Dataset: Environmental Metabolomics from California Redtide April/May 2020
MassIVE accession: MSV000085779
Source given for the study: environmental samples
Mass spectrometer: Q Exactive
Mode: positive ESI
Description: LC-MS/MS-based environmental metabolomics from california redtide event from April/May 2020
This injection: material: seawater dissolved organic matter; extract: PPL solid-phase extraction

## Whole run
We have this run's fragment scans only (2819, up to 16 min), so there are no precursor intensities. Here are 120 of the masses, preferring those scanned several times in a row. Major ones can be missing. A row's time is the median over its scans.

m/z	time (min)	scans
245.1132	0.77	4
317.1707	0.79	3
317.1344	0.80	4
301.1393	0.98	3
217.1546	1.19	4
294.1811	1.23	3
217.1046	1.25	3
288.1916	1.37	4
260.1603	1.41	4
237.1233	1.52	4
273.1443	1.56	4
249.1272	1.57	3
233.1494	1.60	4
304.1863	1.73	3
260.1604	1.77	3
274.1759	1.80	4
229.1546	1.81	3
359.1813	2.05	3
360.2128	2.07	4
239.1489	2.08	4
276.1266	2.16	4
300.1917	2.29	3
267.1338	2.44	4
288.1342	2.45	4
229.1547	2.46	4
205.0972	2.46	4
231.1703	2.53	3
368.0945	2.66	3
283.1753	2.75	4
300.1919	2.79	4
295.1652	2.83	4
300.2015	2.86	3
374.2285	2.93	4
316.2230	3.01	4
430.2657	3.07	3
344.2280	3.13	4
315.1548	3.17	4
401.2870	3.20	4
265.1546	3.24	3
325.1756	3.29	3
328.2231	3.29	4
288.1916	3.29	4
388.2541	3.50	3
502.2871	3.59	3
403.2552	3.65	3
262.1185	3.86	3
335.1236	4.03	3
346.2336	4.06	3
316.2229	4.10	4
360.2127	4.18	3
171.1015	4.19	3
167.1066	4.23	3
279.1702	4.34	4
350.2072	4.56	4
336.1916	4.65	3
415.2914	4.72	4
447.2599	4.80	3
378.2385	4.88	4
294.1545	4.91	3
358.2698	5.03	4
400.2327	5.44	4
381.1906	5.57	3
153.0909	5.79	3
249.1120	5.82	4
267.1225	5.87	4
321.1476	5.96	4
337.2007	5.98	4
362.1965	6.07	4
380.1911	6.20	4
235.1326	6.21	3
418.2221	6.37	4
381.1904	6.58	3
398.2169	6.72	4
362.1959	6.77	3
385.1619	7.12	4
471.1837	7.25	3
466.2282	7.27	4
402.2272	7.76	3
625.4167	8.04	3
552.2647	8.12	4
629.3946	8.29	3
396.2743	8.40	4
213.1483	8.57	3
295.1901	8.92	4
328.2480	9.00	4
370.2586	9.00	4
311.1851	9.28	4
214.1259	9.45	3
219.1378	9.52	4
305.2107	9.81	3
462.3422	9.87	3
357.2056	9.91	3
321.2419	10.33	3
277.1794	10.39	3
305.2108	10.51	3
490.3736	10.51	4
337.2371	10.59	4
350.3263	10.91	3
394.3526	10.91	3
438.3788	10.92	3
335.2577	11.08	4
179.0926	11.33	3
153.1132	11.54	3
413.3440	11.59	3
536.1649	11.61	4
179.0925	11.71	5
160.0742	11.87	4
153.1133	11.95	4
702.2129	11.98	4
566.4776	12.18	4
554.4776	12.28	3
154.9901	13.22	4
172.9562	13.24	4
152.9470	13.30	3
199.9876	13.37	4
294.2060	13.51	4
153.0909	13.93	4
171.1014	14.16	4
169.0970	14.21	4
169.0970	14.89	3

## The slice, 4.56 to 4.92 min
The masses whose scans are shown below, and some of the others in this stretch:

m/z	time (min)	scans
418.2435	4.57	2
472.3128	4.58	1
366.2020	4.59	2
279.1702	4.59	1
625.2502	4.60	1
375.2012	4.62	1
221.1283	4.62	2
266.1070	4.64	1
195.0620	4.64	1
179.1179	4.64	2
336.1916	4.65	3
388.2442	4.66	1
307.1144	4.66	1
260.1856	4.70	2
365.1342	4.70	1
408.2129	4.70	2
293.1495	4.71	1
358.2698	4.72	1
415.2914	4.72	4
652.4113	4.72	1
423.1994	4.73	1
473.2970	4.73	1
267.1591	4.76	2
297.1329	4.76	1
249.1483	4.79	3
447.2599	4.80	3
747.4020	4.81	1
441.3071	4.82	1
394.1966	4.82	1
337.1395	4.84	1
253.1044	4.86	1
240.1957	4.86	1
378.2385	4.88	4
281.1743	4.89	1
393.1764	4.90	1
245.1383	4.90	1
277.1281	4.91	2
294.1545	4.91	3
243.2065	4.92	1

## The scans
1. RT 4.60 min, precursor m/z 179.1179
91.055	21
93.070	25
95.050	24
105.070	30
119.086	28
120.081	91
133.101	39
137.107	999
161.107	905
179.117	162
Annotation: The ion is C10H15N2O+. Class: Benzene and substituted derivatives.
Peak assignments: 179.117 C10H15N2O+ (precursor) | 161.107 C10H13N2+ (loss of H2O) | 137.107 C8H13N2+ (loss of C2H2O) | 120.081 C8H10N+ (loss of C2H5NO)

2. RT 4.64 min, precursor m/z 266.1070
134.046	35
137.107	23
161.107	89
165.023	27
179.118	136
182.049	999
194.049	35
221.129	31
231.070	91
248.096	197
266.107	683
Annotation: Likely CSc1nc(NCC=C(C)CO)c2[nH]cnc2n1 (C11H15N5OS, [M+H]+). Class: Imidazopyrimidines.
Peak assignments: 266.107 C11H16N5OS+ (precursor) | 248.096 C11H14N5S+ (loss of H2O) | 231.070 C11H11N4S+ (loss of H2O + NH3) | 182.049 C6H8N5S+ from *Nc1nc(SC)nc2nc[nH]c12 | 179.118 C10H15N2O+ (loss of CHN3S) | 161.107 C10H13N2+ (loss of CH3N3OS)
Chance of each structure for C11H15N5OS [M+H]+: CSc1nc(NCC=C(C)CO)c2[nH]cnc2n1 0.73 | other 0.27

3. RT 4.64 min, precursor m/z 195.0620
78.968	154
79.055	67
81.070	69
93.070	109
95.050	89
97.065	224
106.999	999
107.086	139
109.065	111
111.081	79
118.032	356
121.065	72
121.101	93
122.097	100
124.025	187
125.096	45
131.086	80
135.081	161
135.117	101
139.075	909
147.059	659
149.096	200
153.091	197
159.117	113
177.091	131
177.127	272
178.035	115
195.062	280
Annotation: Ion C6H15N2OS2+, likely [M+H]+ of C6H14N2OS2; structure open. Class: Carboxylic acids and derivatives.
Peak assignments: 195.062 C6H15N2OS2+ (precursor) | 178.035 C6H12NOS2+ (loss of NH3) | 147.059 C5H11N2OS+ (loss of CH4S) | 124.025 C3H10NS2+ (loss of C3H5NO) | 118.032 C4H8NOS+ (loss of C2H7NS) | 106.999 C3H7S2+ (loss of C3H8N2O) | 97.065 C6H9O+ | 95.050 C6H7O+ | 81.070 C6H9+ | 79.055 C6H7+ | 78.968 CH3S2+ (loss of C5H12N2O)
Chance of each structure for C6H14N2OS2 [M+H]+: CSSCCNC(=O)CCN (in silico) 0.21 | other 0.79

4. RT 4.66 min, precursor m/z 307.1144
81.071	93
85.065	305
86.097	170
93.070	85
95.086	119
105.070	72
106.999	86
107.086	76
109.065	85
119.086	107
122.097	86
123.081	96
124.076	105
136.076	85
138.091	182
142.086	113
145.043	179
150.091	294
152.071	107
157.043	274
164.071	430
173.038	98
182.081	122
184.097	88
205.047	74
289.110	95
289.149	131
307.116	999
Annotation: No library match. Formula candidates: C12H23N2O3S2+ 0.48. Small ions: 142.086 C7H12NO2+, 123.081 C8H11O+, 119.086 C9H11+, 109.065 C7H9O+, 107.086 C8H11+, 105.070 C8H9+, 95.086 C7H11+, 93.070 C7H9+, 86.097 C5H12N+, 85.065 C5H9O+. Commonly read as 86.097 (leucine or isoleucine immonium), though other structures fit.

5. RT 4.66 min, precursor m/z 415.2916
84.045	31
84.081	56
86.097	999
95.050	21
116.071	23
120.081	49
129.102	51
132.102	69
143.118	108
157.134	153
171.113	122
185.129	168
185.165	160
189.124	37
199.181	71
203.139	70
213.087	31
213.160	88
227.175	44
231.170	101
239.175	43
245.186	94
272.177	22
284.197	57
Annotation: Ion C20H39N4O5+, likely [M+H]+ of C20H38N4O5; structure open.
Peak assignments: 284.197 C14H26N3O3+ (loss of C6H13NO2) | 245.186 C12H25N2O3+ (loss of C8H14N2O2) | 239.175 C13H23N2O2+ (loss of C7H16N2O3) | 231.170 C11H23N2O3+ (loss of C9H16N2O2) | 227.175 C12H23N2O2+ (loss of C8H16N2O3) | 213.160 C11H21N2O2+ | 203.139 C9H19N2O3+ | 199.181 C11H23N2O+ | 185.165 C10H21N2O+ | 185.129 C9H17N2O2+ | 171.113 C8H15N2O2+ | 157.134 C8H17N2O+ | 143.118 C7H15N2O+ | 132.102 C6H14NO2+ | 129.102 C6H13N2O+ | 120.081 C8H10N+ | 86.097 C5H12N+ | 84.081 C5H10N+

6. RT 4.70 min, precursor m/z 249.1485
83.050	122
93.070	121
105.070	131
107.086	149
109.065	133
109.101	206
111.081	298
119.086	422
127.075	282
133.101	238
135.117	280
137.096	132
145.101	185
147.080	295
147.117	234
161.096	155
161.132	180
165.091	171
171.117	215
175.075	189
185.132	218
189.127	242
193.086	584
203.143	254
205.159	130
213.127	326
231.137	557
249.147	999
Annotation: Ion C15H21O3+; neutral C15H20O3, RDBE 6; structure open.
Peak assignments: 249.147 C15H21O3+ (precursor) | 231.137 C15H19O2+ (loss of H2O) | 213.127 C15H17O+ (loss of 2 H2O) | 205.159 C14H21O+ (loss of CO2) | 203.143 C14H19O+ (loss of CH2O2) | 193.086 C11H13O3+ (loss of C4H8) | 189.127 C13H17O+ (loss of C2H4O2) | 185.132 C14H17+ (loss of CH2O2 + H2O) | 175.075 C11H11O2+ (loss of C4H10O) | 171.117 C13H15+ (loss of C2H6O3) | 165.091 C10H13O2+ (loss of C5H8O) | 161.132 C12H17+ (loss of C3H4O3) | 161.096 C11H13O+ (loss of C4H8O2) | 147.117 C11H15+ (loss of C4H6O3) | 147.080 C10H11O+ (loss of C5H10O2) | 137.096 C9H13O+ (loss of C6H8O2) | 135.117 C10H15+ (loss of C5H6O3) | 127.075 C7H11O2+ (loss of C8H10O) | 119.086 C9H11+ (loss of C6H10O3) | 111.081 C7H11O+ (loss of C8H10O2) | 109.101 C8H13+ (loss of C7H8O3) | 109.065 C7H9O+ (loss of C8H12O2) | 107.086 C8H11+ (loss of C7H10O3) | 105.070 C8H9+ (loss of C7H12O3) | 93.070 C7H9+ (loss of C8H12O3) | 83.050 C5H7O+ (loss of C10H14O2)

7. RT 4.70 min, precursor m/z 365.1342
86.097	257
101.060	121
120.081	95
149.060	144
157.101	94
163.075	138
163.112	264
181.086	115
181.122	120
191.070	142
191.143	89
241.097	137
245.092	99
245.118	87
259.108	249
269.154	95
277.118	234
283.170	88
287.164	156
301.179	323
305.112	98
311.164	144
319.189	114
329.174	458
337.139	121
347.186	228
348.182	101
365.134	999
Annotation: Ion formula probably C17H21N2O7+. A better scan would help confirm this.
Peak assignments: 365.134 C17H21N2O7+ (precursor) | 337.139 C16H21N2O6+ (loss of CO) | 277.118 C14H17N2O4+ (loss of C3H4O3) | 259.108 C14H15N2O3+ (loss of C3H6O4) | 245.118 C15H17O3+ (loss of C2H4N2O4) | 245.092 C13H13N2O3+ (loss of C4H8O4) | 241.097 C14H13N2O2+ (loss of C3H8O5) | 191.143 C13H19O+ (loss of C4H2N2O6) | 191.070 C11H11O3+ (loss of C6H10N2O4) | 181.122 C11H17O2+ (loss of C6H4N2O5) | 181.086 C10H13O3+ (loss of C7H8N2O4) | 163.112 C11H15O+ | 163.075 C10H11O2+ | 157.101 C12H13+ | 149.060 C9H9O2+ | 120.081 C8H10N+ | 101.060 C5H9O2+ | 86.097 C5H12N+

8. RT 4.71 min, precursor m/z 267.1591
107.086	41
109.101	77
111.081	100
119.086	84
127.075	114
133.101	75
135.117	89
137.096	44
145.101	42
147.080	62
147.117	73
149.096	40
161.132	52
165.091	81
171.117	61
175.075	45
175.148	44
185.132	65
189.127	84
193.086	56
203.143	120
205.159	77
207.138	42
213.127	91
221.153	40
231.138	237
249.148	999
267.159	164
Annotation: The ion is C15H23O4+. Class: Prenol lipids.
Peak assignments: 267.159 C15H23O4+ (precursor) | 249.148 C15H21O3+ (loss of H2O) | 231.138 C15H19O2+ (loss of 2 H2O) | 213.127 C15H17O+ (loss of 3 H2O) | 207.138 C13H19O2+ (loss of C2H4O2) | 205.159 C14H21O+ (loss of CH2O3) | 203.143 C14H19O+ (loss of CH2O2 + H2O) | 193.086 C11H13O3+ (loss of C4H10O) | 189.127 C13H17O+ (loss of C2H6O3) | 185.132 C14H17+ | 175.148 C13H19+ (loss of C2H4O4) | 171.117 C13H15+ | 165.091 C10H13O2+ (loss of C5H10O2) | 161.132 C12H17+ (loss of C3H6O4) | 147.117 C11H15+ (loss of C4H8O4) | 147.080 C10H11O+ (loss of C5H12O3) | 137.096 C9H13O+ (loss of C6H10O3) | 135.117 C10H15+ (loss of C5H8O4) | 127.075 C7H11O2+ (loss of C8H12O2) | 119.086 C9H11+ (loss of C6H12O4) | 111.081 C7H11O+ (loss of C8H12O3) | 109.101 C8H13+ (loss of C7H10O4) | 107.086 C8H11+ (loss of C7H12O4)

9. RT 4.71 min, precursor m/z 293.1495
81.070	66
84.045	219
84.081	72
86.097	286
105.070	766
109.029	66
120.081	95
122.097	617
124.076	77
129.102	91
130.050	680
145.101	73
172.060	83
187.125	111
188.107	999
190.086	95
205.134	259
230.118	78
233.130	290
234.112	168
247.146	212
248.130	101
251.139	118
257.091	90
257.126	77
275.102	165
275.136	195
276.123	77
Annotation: Tentatively 2-acetamido-5-oxo-5-(2-phenylethylamino)pentanoic acid, CC(=O)NC(CCC(=O)NCCc1ccccc1)C(=O)O (C15H20N2O4, [M+H]+). Class: Carboxylic acids and derivatives.
Peak assignments: 276.123 C15H18NO4+ (loss of NH3) | 251.139 C13H19N2O3+ (loss of C2H2O) | 234.112 C13H16NO3+ (loss of C2H5NO) | 230.118 C14H16NO2+ (loss of CH5NO2) | 205.134 C12H17N2O+ (loss of C3H4O3) | 190.086 C11H12NO2+ (loss of C4H9NO2) | 188.107 C12H14NO+ (loss of C3H7NO3) | 172.060 C7H10NO4+ (loss of C8H11N) | 130.050 C5H8NO3+ (loss of C10H13NO) | 129.102 C6H13N2O+ (loss of C9H8O3) | 124.076 C7H10NO+ (loss of C8H11NO3) | 122.097 C8H12N+ (loss of C7H9NO4) | 120.081 C8H10N+ (loss of C7H11NO4) | 109.029 C6H5O2+ (loss of C9H16N2O2) | 105.070 C8H9+ (loss of C7H12N2O4) | 86.097 C5H12N+ | 84.081 C5H10N+ | 84.045 C4H6NO+ | 81.070 C6H9+
Chance of each structure for C15H20N2O4 [M+H]+: 2-acetamido-5-oxo-5-(2-phenylethylamino)pentanoic acid, CC(=O)NC(CCC(=O)NCCc1ccccc1)C(=O)O 0.68 | other 0.32

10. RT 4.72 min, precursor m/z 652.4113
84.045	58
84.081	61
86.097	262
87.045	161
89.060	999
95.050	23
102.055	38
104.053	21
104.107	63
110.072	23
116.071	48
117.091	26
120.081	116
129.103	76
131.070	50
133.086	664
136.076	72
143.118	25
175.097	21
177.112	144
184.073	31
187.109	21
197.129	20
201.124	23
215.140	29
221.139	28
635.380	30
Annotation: Ion formula probably C28H62NO15+. Class: Organooxygen compounds.
Peak assignments: 177.112 C8H17O4+ | 131.070 C6H11O3+ | 89.060 C4H9O2+ | 87.045 C4H7O2+

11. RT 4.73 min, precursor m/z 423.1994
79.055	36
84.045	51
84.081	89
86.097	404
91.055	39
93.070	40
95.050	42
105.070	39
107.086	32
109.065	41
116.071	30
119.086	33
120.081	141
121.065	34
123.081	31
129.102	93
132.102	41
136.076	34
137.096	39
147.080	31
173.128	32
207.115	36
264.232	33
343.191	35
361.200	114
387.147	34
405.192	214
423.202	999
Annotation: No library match. Formula: undetermined. Small ions: 147.080 C10H11O+, 137.096 C9H13O+, 136.076 C8H10NO+, 132.102 C6H14NO2+, 129.102 C6H13N2O+, 123.081 C8H11O+, 121.065 C8H9O+, 120.081 C8H10N+, 119.086 C9H11+, 116.071 C5H10NO2+, 109.065 C7H9O+, 107.086 C8H11+, 105.070 C8H9+, 95.050 C6H7O+, 93.070 C7H9+, 91.055 C7H7+, 86.097 C5H12N+, 84.081 C5H10N+, 84.045 C4H6NO+, 79.055 C6H7+. Commonly read as 120.081 (phenylalanine immonium), 86.097 (leucine or isoleucine immonium), 84.081 (lysine or pipecolate immonium), though other structures fit.

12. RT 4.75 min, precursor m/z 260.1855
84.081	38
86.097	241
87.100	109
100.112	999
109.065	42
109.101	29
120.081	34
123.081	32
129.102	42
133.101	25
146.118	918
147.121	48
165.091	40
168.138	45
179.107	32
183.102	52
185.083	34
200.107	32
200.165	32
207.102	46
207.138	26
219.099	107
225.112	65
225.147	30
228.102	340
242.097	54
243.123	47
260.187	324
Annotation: Ion formula probably C13H26NO4+. Class: Carboxylic acids and derivatives.
Peak assignments: 260.187 C13H26NO4+ (precursor) | 183.102 C10H15O3+ | 168.138 C10H18NO+ (loss of C3H8O3) | 165.091 C10H13O2+ | 146.118 C7H16NO2+ (loss of C6H10O2) | 109.065 C7H9O+ | 100.112 C6H14N+ (loss of C7H12O4) | 86.097 C5H12N+ (loss of C8H14O4)

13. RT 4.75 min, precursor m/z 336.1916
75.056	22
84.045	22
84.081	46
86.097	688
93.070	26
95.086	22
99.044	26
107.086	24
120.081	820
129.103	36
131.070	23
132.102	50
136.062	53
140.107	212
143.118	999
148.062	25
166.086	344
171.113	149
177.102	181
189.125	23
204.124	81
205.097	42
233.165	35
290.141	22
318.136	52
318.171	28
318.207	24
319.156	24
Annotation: Ion C17H26N3O4+, likely [M+H]+ of C17H25N3O4; structure open.
Peak assignments: 205.097 C11H13N2O2+ (loss of C6H13NO2) | 177.102 C10H13N2O+ (loss of C7H13NO3) | 171.113 C8H15N2O2+ (loss of C9H11NO2) | 166.086 C9H12NO2+ (loss of C8H14N2O2) | 143.118 C7H15N2O+ (loss of C10H11NO3) | 140.107 C8H14NO+ (loss of C9H12N2O3) | 132.102 C6H14NO2+ | 120.081 C8H10N+ | 86.097 C5H12N+ | 84.081 C5H10N+
Chance of each structure for C17H25N3O4 [M+H]+: Gly-Ile-Phe, CCC(C)C(NC(=O)CN)C(=O)NC(Cc1ccccc1)C(=O)O 0.22 | Gly-Leu-Phe, CC(C)CC(NC(=O)CN)C(=O)NC(Cc1ccccc1)C(=O)O 0.19 | other 0.59

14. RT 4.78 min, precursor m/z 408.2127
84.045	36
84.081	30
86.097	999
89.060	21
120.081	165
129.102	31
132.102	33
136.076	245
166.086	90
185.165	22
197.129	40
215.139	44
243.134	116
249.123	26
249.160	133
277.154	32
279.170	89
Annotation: Ion C20H30N3O6+, likely [M+H]+ of C20H29N3O6; structure open. Class: Polypeptides.
Peak assignments: 279.170 C15H23N2O3+ (loss of C5H7NO3) | 249.160 C14H21N2O2+ (loss of C6H9NO4) | 243.134 C11H19N2O4+ (loss of C9H11NO2) | 215.139 C10H19N2O3+ (loss of C10H11NO3) | 166.086 C9H12NO2+ | 136.076 C8H10NO+ | 120.081 C8H10N+ | 86.097 C5H12N+
Chance of each structure for C20H29N3O6 [M+H]+: Glu-Leu-Phe, CC(C)CC(NC(=O)C(N)CCC(=O)O)C(=O)NC(Cc1ccccc1)C(=O)O 0.08 | Glu-Ile-Phe, CCC(C)C(NC(=O)C(N)CCC(=O)O)C(=O)NC(Cc1ccccc1)C(=O)O 0.03 | other 0.89

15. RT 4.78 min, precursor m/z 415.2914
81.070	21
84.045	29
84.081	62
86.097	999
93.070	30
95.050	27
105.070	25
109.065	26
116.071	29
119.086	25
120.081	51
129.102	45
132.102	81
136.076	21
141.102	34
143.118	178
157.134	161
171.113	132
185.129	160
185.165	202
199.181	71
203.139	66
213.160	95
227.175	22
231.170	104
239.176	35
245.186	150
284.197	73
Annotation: Ion C20H39N4O5+, likely [M+H]+ of C20H38N4O5; structure open.
Peak assignments: 284.197 C14H26N3O3+ (loss of C6H13NO2) | 245.186 C12H25N2O3+ (loss of C8H14N2O2) | 231.170 C11H23N2O3+ (loss of C9H16N2O2) | 213.160 C11H21N2O2+ | 203.139 C9H19N2O3+ | 199.181 C11H23N2O+ | 185.165 C10H21N2O+ | 185.129 C9H17N2O2+ | 171.113 C8H15N2O2+ | 157.134 C8H17N2O+ | 143.118 C7H15N2O+ | 132.102 C6H14NO2+ | 129.102 C6H13N2O+ | 120.081 C8H10N+ | 86.097 C5H12N+ | 84.081 C5H10N+

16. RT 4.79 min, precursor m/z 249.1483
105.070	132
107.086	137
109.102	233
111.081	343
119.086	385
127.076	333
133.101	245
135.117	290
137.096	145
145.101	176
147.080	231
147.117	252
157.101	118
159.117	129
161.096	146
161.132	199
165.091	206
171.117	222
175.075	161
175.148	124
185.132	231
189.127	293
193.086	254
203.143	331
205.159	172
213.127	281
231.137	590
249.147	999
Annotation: Level 3: C15H20O3 | [M+H]+ | parthenolide or isomer | C=C1C(=O)OC2C1CCC(C)=CCCC1(C)OC21 Could also be Terrecyclic Acid (C=C1C(=O)CC2C3CCC(C(=O)O)C12CC3(C)C). (Lipids and lipid-like molecules / Prenol lipids).
Peak assignments: 249.147 C15H21O3+ (precursor) | 231.137 C15H19O2+ (loss of H2O) | 213.127 C15H17O+ (loss of 2 H2O) | 203.143 C14H19O+ (loss of CH2O2) | 189.127 C13H17O+ (loss of C2H4O2) | 185.132 C14H17+ (loss of CH2O2 + H2O) | 175.148 C13H19+ (loss of C2H2O3) | 175.075 C11H11O2+ (loss of C4H10O) | 171.117 C13H15+ (loss of C2H6O3) | 161.132 C12H17+ (loss of C3H4O3) | 161.096 C11H13O+ (loss of C4H8O2) | 159.117 C12H15+ (loss of C3H6O3) | 157.101 C12H13+ (loss of C3H8O3) | 147.117 C11H15+ (loss of C4H6O3) | 147.080 C10H11O+ (loss of C5H10O2) | 119.086 C9H11+ (loss of C6H10O3) | 109.102 C8H13+ (loss of C7H8O3) | 107.086 C8H11+ (loss of C7H10O3) | 105.070 C8H9+ (loss of C7H12O3)

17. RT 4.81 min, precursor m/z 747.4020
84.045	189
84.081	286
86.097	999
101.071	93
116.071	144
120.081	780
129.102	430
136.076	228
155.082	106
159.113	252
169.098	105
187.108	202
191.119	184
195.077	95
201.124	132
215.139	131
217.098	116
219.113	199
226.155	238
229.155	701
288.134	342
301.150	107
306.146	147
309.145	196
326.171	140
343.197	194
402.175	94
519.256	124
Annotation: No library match. Formula: undetermined. Small ions: 169.098 C8H13N2O2+, 159.113 C7H15N2O2+, 155.082 C7H11N2O2+, 136.076 C8H10NO+, 129.102 C6H13N2O+, 120.081 C8H10N+, 116.071 C5H10NO2+, 101.071 C4H9N2O+, 86.097 C5H12N+, 84.045 C4H6NO+. Commonly read as 136.076 (tyrosine immonium), 120.081 (phenylalanine immonium), 86.097 (leucine or isoleucine immonium), though other structures fit.

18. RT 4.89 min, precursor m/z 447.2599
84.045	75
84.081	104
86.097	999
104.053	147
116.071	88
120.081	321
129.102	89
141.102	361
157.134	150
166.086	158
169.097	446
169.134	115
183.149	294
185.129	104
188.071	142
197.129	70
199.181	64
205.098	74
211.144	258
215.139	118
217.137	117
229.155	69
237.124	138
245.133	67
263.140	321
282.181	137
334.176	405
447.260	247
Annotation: Ion C23H35N4O5+, likely [M+H]+ of C23H34N4O5; structure open. Class: Polypeptides.
Peak assignments: 447.260 C23H35N4O5+ (precursor) | 334.176 C17H24N3O4+ (loss of C6H11NO) | 282.181 C14H24N3O3+ (loss of C9H11NO2) | 263.140 C14H19N2O3+ (loss of C9H16N2O2) | 245.133 C19H17+ | 237.124 C12H17N2O3+ | 229.155 C11H21N2O3+ | 215.139 C10H19N2O3+ | 211.144 C11H19N2O2+ | 205.098 C11H13N2O2+ | 199.181 C11H23N2O+ | 197.129 C10H17N2O2+ | 188.071 C11H10NO2+ | 185.129 C9H17N2O2+ | 183.149 C10H19N2O+ | 169.134 C9H17N2O+ | 169.097 C8H13N2O2+ | 166.086 C9H12NO2+ | 157.134 C8H17N2O+ | 141.102 C7H13N2O+ | 129.102 C6H13N2O+ | 120.081 C8H10N+ | 116.071 C5H10NO2+ | 86.097 C5H12N+ | 84.081 C5H10N+ | 84.045 C4H6NO+
Chance of each structure for C23H34N4O5 [M+H]+: CC(C)CC(N)C(=O)N1CCCC1C(=O)NC(C)C(=O)NC(Cc1ccccc1)C(=O)O (in silico) 0.06 | CCC(C)C(N)C(=O)N1CCCC1C(=O)NC(C)C(=O)NC(Cc1ccccc1)C(=O)O (in silico) 0.04 | other 0.90

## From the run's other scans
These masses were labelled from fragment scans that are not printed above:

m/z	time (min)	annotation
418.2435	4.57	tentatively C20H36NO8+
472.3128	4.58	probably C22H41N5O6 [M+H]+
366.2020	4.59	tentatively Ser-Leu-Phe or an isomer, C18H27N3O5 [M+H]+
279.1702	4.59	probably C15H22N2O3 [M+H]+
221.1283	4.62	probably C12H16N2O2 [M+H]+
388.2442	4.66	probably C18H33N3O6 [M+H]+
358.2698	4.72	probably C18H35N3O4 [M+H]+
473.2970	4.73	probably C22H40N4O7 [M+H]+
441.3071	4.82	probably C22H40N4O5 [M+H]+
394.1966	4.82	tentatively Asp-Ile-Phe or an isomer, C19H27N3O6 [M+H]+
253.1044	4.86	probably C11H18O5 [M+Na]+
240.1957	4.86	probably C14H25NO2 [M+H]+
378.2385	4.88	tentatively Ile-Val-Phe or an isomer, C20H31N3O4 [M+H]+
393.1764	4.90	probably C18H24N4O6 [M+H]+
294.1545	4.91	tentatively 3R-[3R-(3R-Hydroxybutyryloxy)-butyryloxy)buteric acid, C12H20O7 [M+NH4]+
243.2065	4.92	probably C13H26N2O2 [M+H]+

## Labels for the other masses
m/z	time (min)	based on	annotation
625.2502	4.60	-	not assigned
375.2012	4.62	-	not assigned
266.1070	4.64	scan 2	likely CSc1nc(NCC=C(C)CO)c2[nH]cnc2n1, C11H15N5OS [M+H]+
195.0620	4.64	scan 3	probably C6H14N2OS2 [M+H]+
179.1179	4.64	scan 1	C10H15N2O+
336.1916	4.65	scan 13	probably C17H25N3O4 [M+H]+
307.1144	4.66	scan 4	not assigned
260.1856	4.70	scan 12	tentatively C13H26NO4+
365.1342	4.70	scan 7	tentatively C17H21N2O7+
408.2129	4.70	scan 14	probably C20H29N3O6 [M+H]+
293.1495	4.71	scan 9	tentatively 2-acetamido-5-oxo-5-(2-phenylethylamino)pentanoic acid, C15H20N2O4 [M+H]+
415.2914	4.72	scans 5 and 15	probably C20H38N4O5 [M+H]+
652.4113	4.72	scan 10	tentatively C28H62NO15+
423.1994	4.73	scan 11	not assigned
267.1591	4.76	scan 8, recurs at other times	C15H23O4+ (perhaps background, or a peak's tail)
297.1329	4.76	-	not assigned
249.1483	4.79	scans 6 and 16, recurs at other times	tentatively parthenolide or an isomer, C15H20O3 [M+H]+ (perhaps background, or a peak's tail)
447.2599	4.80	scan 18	probably C23H34N4O5 [M+H]+
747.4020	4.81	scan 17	not assigned
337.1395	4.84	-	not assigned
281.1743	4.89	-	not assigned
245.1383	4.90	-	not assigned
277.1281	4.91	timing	probably [M+H]+ of the molecule that gives 294.1545 (C12H20O7)

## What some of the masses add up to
- At 4.91 min, 2 masses probably come from one molecule, tentatively 3R-[3R-(3R-Hydroxybutyryloxy)-butyryloxy)buteric acid (C12H20O7): 294.1545 [M+NH4]+ and 277.1281 [M+H]+.